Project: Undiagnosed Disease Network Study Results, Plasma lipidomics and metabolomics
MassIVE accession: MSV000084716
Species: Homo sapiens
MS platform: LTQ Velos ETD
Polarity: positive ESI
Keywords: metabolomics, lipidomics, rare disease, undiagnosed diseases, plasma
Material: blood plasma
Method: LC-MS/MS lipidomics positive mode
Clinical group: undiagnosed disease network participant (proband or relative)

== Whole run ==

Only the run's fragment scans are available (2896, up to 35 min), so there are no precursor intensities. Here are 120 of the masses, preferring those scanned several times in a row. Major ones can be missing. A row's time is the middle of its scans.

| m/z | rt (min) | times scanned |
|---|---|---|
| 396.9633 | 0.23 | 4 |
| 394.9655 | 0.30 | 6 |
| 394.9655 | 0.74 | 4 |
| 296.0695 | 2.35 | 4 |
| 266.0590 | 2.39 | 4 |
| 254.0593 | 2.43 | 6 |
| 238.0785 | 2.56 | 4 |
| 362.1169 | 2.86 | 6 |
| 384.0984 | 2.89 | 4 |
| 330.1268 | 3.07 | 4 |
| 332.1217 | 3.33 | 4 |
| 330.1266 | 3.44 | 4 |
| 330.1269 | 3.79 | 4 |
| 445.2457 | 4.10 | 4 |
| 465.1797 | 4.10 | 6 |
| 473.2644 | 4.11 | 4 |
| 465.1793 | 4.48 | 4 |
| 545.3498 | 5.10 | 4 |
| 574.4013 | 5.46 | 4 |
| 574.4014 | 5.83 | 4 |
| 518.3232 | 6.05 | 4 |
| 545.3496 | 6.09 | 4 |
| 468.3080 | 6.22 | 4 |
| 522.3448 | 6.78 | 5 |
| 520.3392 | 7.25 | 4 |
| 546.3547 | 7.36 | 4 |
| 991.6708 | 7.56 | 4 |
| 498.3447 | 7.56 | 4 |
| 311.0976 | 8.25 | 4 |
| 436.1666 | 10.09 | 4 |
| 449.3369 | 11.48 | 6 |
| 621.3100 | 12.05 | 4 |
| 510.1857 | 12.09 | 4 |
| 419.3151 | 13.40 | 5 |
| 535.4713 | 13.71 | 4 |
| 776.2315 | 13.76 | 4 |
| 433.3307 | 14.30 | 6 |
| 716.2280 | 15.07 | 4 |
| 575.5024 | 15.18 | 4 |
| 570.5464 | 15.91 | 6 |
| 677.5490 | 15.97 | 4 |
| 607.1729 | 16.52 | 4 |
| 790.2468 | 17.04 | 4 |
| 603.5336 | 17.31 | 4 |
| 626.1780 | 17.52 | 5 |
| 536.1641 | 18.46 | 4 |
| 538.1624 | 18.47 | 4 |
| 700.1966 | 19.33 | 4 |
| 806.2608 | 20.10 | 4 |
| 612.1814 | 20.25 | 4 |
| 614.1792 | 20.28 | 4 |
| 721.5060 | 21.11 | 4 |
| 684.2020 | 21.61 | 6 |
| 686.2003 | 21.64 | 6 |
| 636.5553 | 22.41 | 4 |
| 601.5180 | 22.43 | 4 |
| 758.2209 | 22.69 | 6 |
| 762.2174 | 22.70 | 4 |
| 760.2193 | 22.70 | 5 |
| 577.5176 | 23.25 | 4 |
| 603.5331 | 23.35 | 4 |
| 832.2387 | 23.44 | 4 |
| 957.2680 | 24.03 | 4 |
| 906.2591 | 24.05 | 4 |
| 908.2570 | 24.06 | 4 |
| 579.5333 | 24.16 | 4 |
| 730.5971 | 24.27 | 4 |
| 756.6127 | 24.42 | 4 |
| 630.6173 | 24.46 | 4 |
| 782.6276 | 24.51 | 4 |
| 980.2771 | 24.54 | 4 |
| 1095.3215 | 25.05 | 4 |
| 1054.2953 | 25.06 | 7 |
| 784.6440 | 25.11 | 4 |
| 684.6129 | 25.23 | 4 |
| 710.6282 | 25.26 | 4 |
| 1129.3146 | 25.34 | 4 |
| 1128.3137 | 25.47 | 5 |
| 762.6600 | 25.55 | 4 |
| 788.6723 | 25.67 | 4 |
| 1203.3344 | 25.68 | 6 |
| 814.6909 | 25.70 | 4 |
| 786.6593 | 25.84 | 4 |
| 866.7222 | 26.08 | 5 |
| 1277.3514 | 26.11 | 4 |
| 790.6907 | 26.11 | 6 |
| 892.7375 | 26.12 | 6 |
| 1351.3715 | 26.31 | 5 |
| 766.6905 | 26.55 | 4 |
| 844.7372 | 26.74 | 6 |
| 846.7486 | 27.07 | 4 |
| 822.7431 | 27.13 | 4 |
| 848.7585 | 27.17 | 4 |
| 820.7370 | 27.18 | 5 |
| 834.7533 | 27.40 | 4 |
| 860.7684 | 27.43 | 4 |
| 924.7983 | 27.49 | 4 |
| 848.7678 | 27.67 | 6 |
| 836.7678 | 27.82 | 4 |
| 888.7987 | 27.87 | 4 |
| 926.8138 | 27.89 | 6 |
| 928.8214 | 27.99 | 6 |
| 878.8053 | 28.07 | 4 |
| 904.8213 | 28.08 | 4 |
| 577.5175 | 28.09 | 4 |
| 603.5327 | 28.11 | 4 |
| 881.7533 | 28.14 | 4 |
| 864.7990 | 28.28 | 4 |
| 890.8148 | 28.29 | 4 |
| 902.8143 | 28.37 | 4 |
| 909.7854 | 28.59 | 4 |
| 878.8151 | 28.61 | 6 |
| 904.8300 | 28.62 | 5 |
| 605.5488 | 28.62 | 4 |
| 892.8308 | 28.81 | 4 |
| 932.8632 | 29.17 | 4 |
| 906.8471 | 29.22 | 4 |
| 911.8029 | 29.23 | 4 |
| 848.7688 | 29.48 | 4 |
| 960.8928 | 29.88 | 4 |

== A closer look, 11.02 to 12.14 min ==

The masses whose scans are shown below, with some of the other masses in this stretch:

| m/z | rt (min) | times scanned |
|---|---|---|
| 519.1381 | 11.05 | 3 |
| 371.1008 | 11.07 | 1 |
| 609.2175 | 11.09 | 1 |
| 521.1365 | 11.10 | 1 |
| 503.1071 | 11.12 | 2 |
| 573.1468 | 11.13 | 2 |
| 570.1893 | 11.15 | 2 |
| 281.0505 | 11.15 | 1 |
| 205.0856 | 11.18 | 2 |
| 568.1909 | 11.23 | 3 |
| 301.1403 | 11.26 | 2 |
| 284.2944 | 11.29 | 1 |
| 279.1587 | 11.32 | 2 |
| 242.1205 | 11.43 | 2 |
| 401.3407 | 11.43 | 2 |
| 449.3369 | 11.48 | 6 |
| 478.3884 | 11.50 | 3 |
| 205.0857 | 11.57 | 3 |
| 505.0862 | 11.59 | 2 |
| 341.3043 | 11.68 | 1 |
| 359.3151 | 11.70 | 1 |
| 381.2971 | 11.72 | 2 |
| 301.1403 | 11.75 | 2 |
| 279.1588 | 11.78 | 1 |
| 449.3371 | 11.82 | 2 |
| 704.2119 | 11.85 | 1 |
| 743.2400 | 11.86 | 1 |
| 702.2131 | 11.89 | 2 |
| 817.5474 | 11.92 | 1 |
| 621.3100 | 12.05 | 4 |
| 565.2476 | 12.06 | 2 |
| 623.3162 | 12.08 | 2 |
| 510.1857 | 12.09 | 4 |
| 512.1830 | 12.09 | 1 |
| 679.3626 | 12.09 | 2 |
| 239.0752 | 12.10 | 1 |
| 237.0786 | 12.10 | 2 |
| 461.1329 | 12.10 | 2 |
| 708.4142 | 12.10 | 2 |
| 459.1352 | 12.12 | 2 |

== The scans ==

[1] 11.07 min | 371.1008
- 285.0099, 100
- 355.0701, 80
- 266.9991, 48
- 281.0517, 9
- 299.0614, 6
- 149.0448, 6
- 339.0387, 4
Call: Reads as siloxane background ion. This scan alone may not settle the call.

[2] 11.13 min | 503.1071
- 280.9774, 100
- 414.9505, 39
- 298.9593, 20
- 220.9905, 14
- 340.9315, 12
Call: Reads as inorganic or metal-containing ion.

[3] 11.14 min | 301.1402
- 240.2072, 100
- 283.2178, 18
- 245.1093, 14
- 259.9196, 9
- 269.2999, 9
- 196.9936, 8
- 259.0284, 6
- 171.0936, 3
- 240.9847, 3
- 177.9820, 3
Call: Tentative composition C16H22NaO4+. This scan alone may not settle the call. Much of the strong signal is not assigned to this ion.

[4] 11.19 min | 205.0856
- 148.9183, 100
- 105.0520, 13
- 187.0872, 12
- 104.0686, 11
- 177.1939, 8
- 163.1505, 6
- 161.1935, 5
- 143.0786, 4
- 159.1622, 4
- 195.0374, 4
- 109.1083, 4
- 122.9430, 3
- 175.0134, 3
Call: The ion is C12H13O3+. This scan alone may not settle the call. Much of the strong signal is not assigned to this ion.

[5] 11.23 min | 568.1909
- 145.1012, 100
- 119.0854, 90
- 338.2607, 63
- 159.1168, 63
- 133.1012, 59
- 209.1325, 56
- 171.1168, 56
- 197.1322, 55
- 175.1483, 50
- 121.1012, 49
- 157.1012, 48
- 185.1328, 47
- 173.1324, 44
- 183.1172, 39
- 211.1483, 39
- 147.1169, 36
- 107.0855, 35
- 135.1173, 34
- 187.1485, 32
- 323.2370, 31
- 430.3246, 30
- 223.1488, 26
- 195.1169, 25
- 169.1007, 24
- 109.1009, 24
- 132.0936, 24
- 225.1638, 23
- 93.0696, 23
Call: Reads as siloxane background ion. This scan alone may not settle the call.

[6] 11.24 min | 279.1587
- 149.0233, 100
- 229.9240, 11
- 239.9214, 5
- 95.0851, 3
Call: Ion C16H23O4+, likely [M+H]+ of C16H22O4; structure open. Class: Benzene and substituted derivatives.
Peaks:
149.0233 C8H5O3+

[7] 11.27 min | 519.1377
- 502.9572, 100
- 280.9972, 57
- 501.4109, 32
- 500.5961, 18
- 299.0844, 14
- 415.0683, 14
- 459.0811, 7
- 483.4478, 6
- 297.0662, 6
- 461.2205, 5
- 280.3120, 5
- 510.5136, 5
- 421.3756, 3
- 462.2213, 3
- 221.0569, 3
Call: Reads as siloxane background ion. This scan alone may not settle the call.

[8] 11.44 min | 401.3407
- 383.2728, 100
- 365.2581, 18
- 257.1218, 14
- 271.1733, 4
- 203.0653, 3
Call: The ion is C27H45O2+. This scan alone may not settle the call. Much of the strong signal is not assigned to this ion.

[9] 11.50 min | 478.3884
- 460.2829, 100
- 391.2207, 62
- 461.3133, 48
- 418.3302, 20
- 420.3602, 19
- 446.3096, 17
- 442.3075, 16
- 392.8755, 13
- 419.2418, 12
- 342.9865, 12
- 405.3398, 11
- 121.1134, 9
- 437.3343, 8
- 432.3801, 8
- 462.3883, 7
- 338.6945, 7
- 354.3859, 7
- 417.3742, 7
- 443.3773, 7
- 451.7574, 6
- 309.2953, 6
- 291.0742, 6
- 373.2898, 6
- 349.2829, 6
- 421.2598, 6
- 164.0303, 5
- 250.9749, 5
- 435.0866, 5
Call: Tentative composition C29H52NO4+. Much of the strong signal is not assigned to this ion.

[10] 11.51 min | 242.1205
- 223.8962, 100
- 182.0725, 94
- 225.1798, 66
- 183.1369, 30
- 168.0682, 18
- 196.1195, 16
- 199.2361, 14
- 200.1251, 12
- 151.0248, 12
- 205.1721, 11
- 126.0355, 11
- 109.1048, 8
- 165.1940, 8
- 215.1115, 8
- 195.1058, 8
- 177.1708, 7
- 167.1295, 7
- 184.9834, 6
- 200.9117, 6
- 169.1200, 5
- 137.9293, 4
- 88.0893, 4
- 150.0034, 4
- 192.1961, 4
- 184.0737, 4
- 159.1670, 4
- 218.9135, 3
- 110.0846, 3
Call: Tentative composition C12H20NO2S+. This scan alone may not settle the call. Much of the strong signal is not assigned to this ion.

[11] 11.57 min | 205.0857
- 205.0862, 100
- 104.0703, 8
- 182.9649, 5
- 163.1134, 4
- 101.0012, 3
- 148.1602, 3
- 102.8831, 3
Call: Tentative composition C12H13O3+. This scan alone may not settle the call.

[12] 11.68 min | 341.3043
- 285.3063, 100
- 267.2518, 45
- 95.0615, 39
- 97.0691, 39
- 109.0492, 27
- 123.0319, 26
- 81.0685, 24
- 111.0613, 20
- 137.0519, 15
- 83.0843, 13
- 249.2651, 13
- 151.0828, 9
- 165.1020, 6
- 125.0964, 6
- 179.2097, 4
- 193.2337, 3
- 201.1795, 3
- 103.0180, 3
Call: Tentative composition C21H41O3+. This scan alone may not settle the call. Much of the strong signal is not assigned to this ion.

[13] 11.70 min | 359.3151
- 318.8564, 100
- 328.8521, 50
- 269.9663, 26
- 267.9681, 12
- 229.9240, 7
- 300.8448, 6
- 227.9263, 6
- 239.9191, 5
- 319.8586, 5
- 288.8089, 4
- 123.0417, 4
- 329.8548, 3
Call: Tentative composition C21H43O4+. This scan alone may not settle the call. Much of the strong signal is not assigned to this ion.

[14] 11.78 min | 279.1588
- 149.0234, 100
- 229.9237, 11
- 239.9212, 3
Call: Ion C16H23O4+, likely [M+H]+ of C16H22O4; structure open. Class: Benzene and substituted derivatives.
Peaks:
149.0234 C8H5O3+

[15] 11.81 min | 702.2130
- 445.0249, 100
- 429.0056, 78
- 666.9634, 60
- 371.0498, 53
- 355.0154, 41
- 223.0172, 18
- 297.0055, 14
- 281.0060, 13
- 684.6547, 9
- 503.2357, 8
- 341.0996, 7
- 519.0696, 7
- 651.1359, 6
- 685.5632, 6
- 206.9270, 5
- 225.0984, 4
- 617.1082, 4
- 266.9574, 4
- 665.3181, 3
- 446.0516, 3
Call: Reads as siloxane background ion. This scan alone may not settle the call.

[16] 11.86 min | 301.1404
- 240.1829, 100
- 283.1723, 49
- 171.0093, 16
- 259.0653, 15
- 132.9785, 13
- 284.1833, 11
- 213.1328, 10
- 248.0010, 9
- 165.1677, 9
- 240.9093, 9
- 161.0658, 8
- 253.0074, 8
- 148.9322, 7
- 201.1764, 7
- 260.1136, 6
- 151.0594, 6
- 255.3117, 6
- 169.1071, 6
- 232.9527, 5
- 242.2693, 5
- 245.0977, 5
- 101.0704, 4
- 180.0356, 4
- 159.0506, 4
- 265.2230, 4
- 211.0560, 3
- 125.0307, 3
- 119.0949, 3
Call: Tentative composition C16H22NaO4+. This scan alone may not settle the call. Much of the strong signal is not assigned to this ion.

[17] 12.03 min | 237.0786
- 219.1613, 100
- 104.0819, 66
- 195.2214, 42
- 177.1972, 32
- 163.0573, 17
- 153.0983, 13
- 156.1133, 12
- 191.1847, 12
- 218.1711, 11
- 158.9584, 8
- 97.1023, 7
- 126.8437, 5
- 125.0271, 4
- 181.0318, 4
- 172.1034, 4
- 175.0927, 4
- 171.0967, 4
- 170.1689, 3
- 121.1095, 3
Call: Formula: undetermined. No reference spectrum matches.

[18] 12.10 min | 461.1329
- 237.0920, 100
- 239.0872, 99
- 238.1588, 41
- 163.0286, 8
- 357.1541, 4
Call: Formula candidates: C17H25N4O9S+ 0.11. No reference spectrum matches.

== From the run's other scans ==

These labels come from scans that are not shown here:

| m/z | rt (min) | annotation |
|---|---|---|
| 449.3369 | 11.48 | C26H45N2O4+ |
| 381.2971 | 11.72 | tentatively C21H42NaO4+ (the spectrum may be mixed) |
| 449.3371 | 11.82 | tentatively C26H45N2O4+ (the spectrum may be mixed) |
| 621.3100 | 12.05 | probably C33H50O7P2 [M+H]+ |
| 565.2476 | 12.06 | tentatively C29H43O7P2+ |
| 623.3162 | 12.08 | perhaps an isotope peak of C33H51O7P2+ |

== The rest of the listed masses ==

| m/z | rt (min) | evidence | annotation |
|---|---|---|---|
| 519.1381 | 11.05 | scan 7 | probably a siloxane background ion |
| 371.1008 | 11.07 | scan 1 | probably a siloxane background ion |
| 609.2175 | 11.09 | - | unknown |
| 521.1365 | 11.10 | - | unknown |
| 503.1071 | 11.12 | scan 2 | probably an inorganic or metal-containing ion |
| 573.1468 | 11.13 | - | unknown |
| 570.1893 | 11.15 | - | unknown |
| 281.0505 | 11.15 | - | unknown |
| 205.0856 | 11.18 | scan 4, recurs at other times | probably C12H13O3+ (the spectrum may be mixed) (perhaps background, or a peak's tail) |
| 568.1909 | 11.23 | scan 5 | probably a siloxane background ion |
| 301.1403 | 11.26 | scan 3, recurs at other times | tentatively C16H22NaO4+ (the spectrum may be mixed) (perhaps background, or a peak's tail) |
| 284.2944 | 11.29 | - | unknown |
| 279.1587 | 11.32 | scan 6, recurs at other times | probably C16H22O4 [M+H]+ (perhaps background, or a peak's tail) |
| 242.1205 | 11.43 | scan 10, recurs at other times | tentatively C12H20NO2S+ (the spectrum may be mixed) (perhaps background, or a peak's tail) |
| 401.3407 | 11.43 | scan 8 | probably C27H45O2+ (the spectrum may be mixed) |
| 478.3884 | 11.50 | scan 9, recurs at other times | tentatively C29H52NO4+ (the spectrum may be mixed) (perhaps background, or a peak's tail) |
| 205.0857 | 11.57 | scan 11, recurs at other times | tentatively C12H13O3+ (perhaps background, or a peak's tail) |
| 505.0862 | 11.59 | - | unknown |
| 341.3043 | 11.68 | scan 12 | tentatively C21H41O3+ (the spectrum may be mixed) |
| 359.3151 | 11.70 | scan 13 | tentatively C21H43O4+ (the spectrum may be mixed) |
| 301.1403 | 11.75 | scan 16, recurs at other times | tentatively C16H22NaO4+ (the spectrum may be mixed) (perhaps background, or a peak's tail) |
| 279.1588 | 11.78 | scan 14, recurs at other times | probably C16H22O4 [M+H]+ (perhaps background, or a peak's tail) |
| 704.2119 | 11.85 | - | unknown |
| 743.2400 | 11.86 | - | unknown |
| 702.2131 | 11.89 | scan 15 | probably a siloxane background ion |
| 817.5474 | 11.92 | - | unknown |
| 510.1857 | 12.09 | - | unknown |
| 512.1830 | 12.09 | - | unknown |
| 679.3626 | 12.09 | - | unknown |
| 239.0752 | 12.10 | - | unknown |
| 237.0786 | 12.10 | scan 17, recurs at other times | unknown (perhaps background, or a peak's tail) |
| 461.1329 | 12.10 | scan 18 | unknown |
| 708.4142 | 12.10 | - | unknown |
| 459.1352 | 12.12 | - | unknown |